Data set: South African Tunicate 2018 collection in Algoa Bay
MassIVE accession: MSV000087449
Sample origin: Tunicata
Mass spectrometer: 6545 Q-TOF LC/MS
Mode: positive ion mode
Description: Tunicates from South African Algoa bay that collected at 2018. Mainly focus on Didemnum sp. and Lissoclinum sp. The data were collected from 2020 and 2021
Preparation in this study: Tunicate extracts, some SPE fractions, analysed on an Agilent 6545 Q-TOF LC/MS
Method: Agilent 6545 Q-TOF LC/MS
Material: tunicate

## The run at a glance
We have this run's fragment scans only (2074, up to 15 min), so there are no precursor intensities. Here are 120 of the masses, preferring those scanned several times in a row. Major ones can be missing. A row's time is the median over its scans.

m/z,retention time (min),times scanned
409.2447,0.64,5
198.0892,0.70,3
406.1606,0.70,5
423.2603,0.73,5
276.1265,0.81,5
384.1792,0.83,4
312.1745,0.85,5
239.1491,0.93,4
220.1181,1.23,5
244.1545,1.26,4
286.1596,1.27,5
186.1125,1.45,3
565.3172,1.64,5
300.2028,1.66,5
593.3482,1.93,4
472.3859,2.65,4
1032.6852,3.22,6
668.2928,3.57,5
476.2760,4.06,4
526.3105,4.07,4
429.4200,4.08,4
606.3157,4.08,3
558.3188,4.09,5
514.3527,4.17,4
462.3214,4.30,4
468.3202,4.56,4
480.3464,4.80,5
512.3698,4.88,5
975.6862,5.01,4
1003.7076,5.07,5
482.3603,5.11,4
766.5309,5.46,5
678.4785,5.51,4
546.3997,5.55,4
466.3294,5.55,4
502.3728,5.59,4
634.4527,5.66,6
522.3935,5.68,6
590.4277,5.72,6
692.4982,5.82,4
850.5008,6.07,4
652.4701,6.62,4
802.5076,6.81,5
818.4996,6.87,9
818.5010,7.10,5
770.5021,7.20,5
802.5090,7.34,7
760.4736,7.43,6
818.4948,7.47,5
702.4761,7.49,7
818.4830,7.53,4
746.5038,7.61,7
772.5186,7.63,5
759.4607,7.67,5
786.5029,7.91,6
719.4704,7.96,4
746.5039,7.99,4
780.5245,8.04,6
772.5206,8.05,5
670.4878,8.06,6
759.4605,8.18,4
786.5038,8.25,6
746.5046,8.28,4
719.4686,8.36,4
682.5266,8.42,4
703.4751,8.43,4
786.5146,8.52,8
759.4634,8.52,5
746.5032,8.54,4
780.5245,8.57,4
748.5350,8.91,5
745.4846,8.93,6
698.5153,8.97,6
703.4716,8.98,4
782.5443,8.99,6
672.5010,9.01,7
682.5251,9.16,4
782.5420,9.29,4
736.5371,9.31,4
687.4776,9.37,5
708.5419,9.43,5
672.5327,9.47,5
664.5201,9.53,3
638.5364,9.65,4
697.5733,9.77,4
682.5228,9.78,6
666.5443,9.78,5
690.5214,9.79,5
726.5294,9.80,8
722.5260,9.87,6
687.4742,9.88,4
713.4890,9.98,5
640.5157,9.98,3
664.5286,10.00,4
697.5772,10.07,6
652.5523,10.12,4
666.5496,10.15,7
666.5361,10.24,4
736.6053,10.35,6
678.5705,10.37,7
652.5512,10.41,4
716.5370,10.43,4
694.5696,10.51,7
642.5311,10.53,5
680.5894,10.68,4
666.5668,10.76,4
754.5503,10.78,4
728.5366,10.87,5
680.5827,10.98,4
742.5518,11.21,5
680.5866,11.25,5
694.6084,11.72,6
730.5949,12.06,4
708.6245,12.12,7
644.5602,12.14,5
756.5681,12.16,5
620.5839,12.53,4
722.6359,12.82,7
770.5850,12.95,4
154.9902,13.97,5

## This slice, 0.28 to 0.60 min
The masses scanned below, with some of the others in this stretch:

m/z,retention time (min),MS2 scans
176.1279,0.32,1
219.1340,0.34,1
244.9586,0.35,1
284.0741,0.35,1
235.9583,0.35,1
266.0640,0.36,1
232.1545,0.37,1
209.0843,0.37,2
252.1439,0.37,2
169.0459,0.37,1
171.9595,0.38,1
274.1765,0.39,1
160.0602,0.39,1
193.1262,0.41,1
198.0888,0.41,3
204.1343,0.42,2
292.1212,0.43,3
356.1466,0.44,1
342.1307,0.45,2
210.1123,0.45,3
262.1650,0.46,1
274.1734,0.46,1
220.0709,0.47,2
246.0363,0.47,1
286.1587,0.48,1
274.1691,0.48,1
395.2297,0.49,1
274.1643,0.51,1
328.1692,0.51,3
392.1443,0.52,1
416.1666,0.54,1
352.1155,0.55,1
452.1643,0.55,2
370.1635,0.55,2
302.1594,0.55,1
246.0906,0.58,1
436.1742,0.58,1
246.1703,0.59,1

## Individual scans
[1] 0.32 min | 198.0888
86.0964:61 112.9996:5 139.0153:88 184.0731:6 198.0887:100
The ion is C6H17NO4P+. (p = 1.00).
Fragment ions: 86.0964 C5H12N+ | 112.9996 CH6O4P+ (loss of C5H11N) | 139.0153 C3H8O4P+ (loss of C3H9N) | 198.0887 precursor

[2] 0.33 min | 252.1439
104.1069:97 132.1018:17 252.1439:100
C10H22NO6+; most likely C10H22NO6 as [M]+. No structure assigned. (p = 0.80).
Chance of each structure for C10H22NO6 [M]+: C[N+](C)(C)CCOC(=O)C(O)C(O)C(O)CO (in silico) (20%) | other (80%)
Fragment ions: 104.1069 C5H14NO+ | 132.1018 C6H14NO2+ | 252.1439 precursor

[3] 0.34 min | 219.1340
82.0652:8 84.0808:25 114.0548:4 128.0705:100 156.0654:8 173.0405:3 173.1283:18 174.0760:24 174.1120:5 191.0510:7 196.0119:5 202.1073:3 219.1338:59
C9H19N2O4+; most likely C9H18N2O4 as [M+H]+. No structure assigned. (p = 0.99).
Chance of each structure for C9H18N2O4 [M+H]+: CN(C)C(CCCC(N)C(=O)O)C(=O)O (in silico) (20%) | 2-amino-6-(ethylamino)heptanedioic acid, CCNC(CCCC(N)C(=O)O)C(=O)O (7%) | 2,6-diamino-7-ethoxy-7-oxoheptanoic acid, CCOC(=O)C(N)CCCC(N)C(=O)O (5%) | other (68%)
Fragment ions: 82.0652 C5H8N+ | 84.0808 C5H10N+ | 128.0705 C6H10NO2+ (loss of C3H9NO2) | 156.0654 C7H10NO3+ | 173.1283 C8H17N2O2+ (loss of CH2O2) | 174.0760 C7H12NO4+ (loss of C2H7N) | 174.1120 C8H16NO3+ (loss of CH3NO) | 219.1338 precursor

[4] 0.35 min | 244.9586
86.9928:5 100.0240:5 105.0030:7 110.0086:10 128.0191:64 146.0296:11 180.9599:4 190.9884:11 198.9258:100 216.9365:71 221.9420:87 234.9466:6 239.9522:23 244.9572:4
Reads as inorganic or metal-containing ion. (p = 0.80)

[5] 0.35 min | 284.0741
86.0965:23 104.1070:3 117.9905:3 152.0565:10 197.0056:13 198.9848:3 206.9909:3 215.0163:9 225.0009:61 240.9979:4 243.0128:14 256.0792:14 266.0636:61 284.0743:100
Best ion formula, uncertain: C10H15NNaO7+. (p = 0.59).
Fragment ions: 86.0965 C5H12N+ | 117.9905 C4HNNaO2+ | 197.0056 C6H6NaO6+ (loss of C4H9NO) | 198.9848 C5H4NaO7+ (loss of C5H11N) | 215.0163 C6H8NaO7+ (loss of C4H7N) | 225.0009 C7H6NaO7+ (loss of C3H9N) | 256.0792 C9H15NNaO6+ (loss of CO) | 266.0636 C10H13NNaO6+ (loss of H2O) | 284.0743 precursor

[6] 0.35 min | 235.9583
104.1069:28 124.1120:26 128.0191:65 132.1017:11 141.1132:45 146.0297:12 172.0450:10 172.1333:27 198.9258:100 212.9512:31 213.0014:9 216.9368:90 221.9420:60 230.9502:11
No confident match or formula.

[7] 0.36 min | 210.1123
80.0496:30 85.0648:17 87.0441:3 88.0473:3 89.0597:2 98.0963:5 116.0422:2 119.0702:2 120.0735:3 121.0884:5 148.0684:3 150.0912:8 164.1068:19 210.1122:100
The ion is C11H16NO3+. (p = 0.99).
Fragment ions: 80.0496 C5H6N+ | 85.0648 C5H9O+ | 87.0441 C4H7O2+ | 98.0963 C6H12N+ | 119.0702 C5H11O3+ (loss of C6H5N) | 121.0884 C8H11N+• | 150.0912 C9H12NO+ (loss of C2H4O2) | 164.1068 C10H14NO+ (loss of CH2O2) | 210.1122 precursor

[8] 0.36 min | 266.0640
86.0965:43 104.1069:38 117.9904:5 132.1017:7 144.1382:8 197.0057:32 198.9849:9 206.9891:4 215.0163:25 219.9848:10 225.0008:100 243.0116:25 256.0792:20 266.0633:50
Not annotated.

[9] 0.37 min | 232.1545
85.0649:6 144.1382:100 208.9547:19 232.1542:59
Best ion formula, uncertain: C11H22NO4+. (p = 0.74).
Fragment ions: 85.0649 C5H9O+ | 144.1382 C8H18NO+ (loss of C3H4O3) | 232.1542 precursor

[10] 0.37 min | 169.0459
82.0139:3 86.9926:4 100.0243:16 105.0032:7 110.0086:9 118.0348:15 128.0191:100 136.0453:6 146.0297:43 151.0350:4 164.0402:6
Likely magnesium adduct ion: MgC5H9N2O3+. (p = 0.93)

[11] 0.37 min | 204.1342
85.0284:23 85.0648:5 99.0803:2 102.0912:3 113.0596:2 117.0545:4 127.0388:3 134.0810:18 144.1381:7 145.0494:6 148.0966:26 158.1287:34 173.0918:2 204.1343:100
C8H18N3O3+; most likely C8H17N3O3 as [M+H]+. No structure assigned. (p = 0.90).
Fragment ions: 85.0284 C4H5O2+ | 85.0648 C5H9O+ | 99.0803 C6H11O+ | 102.0912 C5H12NO+ | 113.0596 C6H9O2+ (loss of C2H9N3O) | 117.0545 C5H9O3+ (loss of C3H9N3) | 134.0810 C5H12NO3+ (loss of C3H6N2) | 148.0966 C6H14NO3+ (loss of C2H4N2) | 158.1287 C7H16N3O+ (loss of CH2O2) | 173.0918 C7H13N2O3+ (loss of CH5N) | 204.1343 precursor

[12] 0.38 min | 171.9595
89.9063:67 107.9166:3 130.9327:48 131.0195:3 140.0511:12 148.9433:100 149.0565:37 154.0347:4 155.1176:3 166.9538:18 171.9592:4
Reads as inorganic or metal-containing ion. (p = 0.80)

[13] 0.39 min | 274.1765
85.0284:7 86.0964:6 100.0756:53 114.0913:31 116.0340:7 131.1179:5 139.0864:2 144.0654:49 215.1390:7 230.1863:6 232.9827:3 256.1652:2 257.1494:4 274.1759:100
Tentatively N1-malonyl,N8-acetylspermidine, CC(=O)NCCCCNCCCNC(=O)CC(=O)O (C12H23N3O4, [M+H]+). (p = 0.65).
Chance of each structure for C12H23N3O4 [M+H]+: N1-malonyl,N8-acetylspermidine, CC(=O)NCCCCNCCCNC(=O)CC(=O)O (65%) | N1-acetyl,N8-malonylspermidine, CC(=O)NCCCNCCCCNC(=O)CC(=O)O (17%) | other (18%)
Fragment ions: 85.0284 C4H5O2+ | 86.0964 C5H12N+ | 100.0756 C5H10NO+ | 114.0913 C6H12NO+ | 116.0340 C4H6NO3+ | 131.1179 C6H15N2O+ | 139.0864 C7H11N2O+ | 144.0654 C6H10NO3+ | 215.1390 C10H19N2O3+ (loss of C2H5NO) | 230.1863 C11H24N3O2+ (loss of CO2) | 256.1652 C12H22N3O3+ (loss of H2O) | 257.1494 C12H21N2O4+ (loss of NH3) | 274.1759 precursor

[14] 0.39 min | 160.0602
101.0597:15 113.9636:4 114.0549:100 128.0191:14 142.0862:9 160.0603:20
Best ion formula, uncertain: C6H10NO4+. This spectrum alone may not be enough to confirm it. (p = 0.84).
Fragment ions: 101.0597 C5H9O2+ (loss of CHNO2) | 114.0549 C5H8NO2+ (loss of CH2O2) | 160.0603 precursor

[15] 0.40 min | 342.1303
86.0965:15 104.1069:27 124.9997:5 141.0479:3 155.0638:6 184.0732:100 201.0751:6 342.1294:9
C12H25NO8P+; most likely C12H24NO8P as [M+H]+. No structure assigned. (p = 0.83). Likely class: Glycerophospholipids.
Chance of each structure: CC(=O)OCC(COP(=O)([O-])OCC[N+](C)(C)C)OC(C)=O as [M+H]+ (48%) | CC(=O)OC(C)C(=O)OCCOP(=O)(O)OCC[N+](C)(C)C as [M+H]+ (6%) | other (46%)
Fragment ions: 86.0965 C5H12N+ | 104.1069 C5H14NO+ | 124.9997 C2H6O4P+ | 201.0751 C9H13O5+ | 342.1294 precursor

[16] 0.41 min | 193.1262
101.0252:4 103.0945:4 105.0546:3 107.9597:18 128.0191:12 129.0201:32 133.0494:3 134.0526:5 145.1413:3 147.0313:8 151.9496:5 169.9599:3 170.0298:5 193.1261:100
Precursor loses C3H9N to 134.0526.

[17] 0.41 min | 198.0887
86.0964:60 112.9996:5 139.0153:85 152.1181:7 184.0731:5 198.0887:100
The ion is C6H17NO4P+. (p = 1.00).
Fragment ions: 86.0964 C5H12N+ | 112.9996 CH6O4P+ (loss of C5H11N) | 139.0153 C3H8O4P+ (loss of C3H9N) | 198.0887 precursor

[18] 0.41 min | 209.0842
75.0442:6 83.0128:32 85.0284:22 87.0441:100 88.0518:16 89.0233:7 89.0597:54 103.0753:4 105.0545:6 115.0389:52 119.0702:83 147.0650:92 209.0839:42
Candidate ion formulas, none certain: C8H17O4S+, score 0.79. The first would be C8H16O4S as [M+H]+. Under C8H17O4S+: fragment formulas: 147.0650 C6H11O4+, 119.0702 C5H11O3+, 115.0389 C5H7O3+, 105.0545 C4H9O3+, 89.0597 C4H9O2+, 89.0233 C3H5O3+, 87.0441 C4H7O2+, 85.0284 C4H5O2+, 83.0128 C4H3O2+, 75.0442 C3H7O2+.

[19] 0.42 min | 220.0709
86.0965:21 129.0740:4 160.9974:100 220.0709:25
The ion is C6H16NNaO4P+. (p = 0.97).
Fragment ions: 86.0965 C5H12N+ | 160.9974 C3H7NaO4P+ (loss of C3H9N) | 220.0709 precursor

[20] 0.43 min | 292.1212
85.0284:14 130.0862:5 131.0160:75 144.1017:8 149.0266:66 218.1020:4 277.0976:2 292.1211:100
Tentatively CSCCC(=O)C(=O)OC(CC(=O)[O-])C[N+](C)(C)C (C12H21NO5S, [M+H]+). (p = 0.67).
Chance of each structure for C12H21NO5S [M+H]+: CSCCC(=O)C(=O)OC(CC(=O)[O-])C[N+](C)(C)C (67%) | other (33%)
Fragment ions: 85.0284 C4H5O2+ | 130.0862 C6H12NO2+ | 131.0160 C5H7O2S+ | 144.1017 C7H14NO2+ | 149.0266 C5H9O3S+ | 218.1020 C9H16NO5+ (loss of C3H6S) | 292.1211 precursor

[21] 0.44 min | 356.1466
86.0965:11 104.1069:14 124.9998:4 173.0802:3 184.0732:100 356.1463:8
Tentatively the lipid LPC 5:1;O (C13H26NO8P, [M+H]+). (p = 0.88).
Fragment ions: 86.0965 C5H12N+ | 104.1069 C5H14NO+ | 124.9998 C2H6O4P+ | 356.1463 precursor

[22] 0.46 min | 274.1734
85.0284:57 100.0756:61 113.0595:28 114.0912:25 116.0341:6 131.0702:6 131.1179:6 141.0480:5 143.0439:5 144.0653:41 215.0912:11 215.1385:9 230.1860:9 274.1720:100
Unassigned.

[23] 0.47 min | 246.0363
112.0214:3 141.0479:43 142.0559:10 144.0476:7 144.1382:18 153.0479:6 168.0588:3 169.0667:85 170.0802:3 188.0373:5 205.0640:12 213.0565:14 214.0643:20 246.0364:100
Candidate ion formulas, none certain: C8H12N3O2S2+, score 0.20.

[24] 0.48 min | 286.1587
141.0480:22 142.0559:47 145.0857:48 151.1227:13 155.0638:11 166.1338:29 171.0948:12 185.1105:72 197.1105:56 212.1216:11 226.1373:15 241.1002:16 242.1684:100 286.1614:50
Precursor loses CO2 to 242.1684, C2H7N to 241.1002, C2H4O2 to 226.1373. Low-mass fragments fit 151.1227 C9H15N2+.

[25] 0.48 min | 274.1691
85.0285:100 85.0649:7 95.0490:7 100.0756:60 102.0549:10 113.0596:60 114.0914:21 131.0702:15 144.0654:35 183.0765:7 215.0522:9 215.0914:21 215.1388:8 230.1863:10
Not annotated.

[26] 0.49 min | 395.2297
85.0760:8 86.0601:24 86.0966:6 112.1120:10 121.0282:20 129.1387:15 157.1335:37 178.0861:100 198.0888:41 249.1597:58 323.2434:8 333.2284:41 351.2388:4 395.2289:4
Best ion formula, uncertain: C19H31N4O5+. (p = 0.79).
Fragment ions: 85.0760 C4H9N2+ | 86.0601 C4H8NO+ | 86.0966 C5H12N+ | 112.1120 C7H14N+ | 121.0282 C7H5O2+ | 129.1387 C7H17N2+ | 157.1335 C8H17N2O+ | 178.0861 C10H12NO2+ | 249.1597 C14H21N2O2+ | 323.2434 C17H31N4O2+ (loss of C2O3) | 333.2284 C18H29N4O2+ (loss of CH2O3) | 395.2289 precursor

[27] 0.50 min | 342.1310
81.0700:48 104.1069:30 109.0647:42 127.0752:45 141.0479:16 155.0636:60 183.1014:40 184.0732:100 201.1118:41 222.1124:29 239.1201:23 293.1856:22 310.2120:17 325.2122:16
Best ion formula, uncertain: C12H25NO8P+. (p = 0.58).
Fragment ions: 81.0700 C6H9+ | 104.1069 C5H14NO+ | 109.0647 C7H9O+ | 127.0752 C7H11O2+ | 183.1014 C10H15O3+ | 201.1118 C10H17O4+

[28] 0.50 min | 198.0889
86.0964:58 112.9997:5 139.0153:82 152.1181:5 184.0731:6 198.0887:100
The ion is C6H17NO4P+. (p = 1.00).
Fragment ions: 86.0964 C5H12N+ | 112.9997 CH6O4P+ (loss of C5H11N) | 139.0153 C3H8O4P+ (loss of C3H9N) | 198.0887 precursor

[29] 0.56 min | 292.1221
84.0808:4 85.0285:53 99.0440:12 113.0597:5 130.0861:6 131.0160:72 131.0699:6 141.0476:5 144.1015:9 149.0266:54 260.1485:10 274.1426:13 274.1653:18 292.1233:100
Low-mass fragments fit 85.0285 C4H5O2+, 84.0808 C5H10N+. Candidate ion formulas, none certain: C12H22NO5S+, score 0.20.

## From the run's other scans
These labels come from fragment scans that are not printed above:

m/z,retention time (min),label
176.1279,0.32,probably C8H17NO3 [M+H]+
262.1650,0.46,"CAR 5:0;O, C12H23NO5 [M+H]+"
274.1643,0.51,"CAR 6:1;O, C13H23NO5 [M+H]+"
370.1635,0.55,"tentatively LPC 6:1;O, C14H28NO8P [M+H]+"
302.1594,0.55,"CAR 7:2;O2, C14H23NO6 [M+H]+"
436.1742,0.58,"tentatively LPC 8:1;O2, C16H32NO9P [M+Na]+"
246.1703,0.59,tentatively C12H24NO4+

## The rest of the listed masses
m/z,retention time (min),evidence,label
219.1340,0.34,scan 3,probably C9H18N2O4 [M+H]+
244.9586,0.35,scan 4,probably an inorganic or metal-containing ion
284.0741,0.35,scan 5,tentatively C10H15NNaO7+
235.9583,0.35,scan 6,no label
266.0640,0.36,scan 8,no label
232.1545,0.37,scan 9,tentatively C11H22NO4+
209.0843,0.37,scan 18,no label
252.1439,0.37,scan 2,probably C10H22NO6 [M]+
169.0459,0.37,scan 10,probably a magnesium adduct ion
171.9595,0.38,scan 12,probably an inorganic or metal-containing ion
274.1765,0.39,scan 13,"tentatively N1-malonyl,N8-acetylspermidine, C12H23N3O4 [M+H]+"
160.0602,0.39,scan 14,tentatively C6H10NO4+
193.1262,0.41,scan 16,no label
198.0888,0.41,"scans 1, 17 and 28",C6H17NO4P+
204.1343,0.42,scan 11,probably C8H17N3O3 [M+H]+
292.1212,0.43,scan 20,"tentatively CSCCC(=O)C(=O)OC(CC(=O)[O-])C[N+](C)(C)C, C12H21NO5S [M+H]+"
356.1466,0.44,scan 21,"tentatively LPC 5:1;O, C13H26NO8P [M+H]+"
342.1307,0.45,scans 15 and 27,probably C12H24NO8P [M+H]+
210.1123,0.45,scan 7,C11H16NO3+
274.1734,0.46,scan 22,no label
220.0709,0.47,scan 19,C6H16NNaO4P+
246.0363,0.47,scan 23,no label
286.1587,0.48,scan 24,no label
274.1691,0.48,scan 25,no label
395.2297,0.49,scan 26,tentatively C19H31N4O5+
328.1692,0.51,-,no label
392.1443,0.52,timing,probably [M+Na]+ of the molecule that gives 370.1635 (tentatively LPC 6:1;O)
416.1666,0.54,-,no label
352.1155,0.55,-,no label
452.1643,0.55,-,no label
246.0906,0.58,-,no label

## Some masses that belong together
- At 0.55 min, 2 masses probably come from one molecule, tentatively LPC 6:1;O (C14H28NO8P): 370.1635 [M+H]+ and 392.1443 [M+Na]+.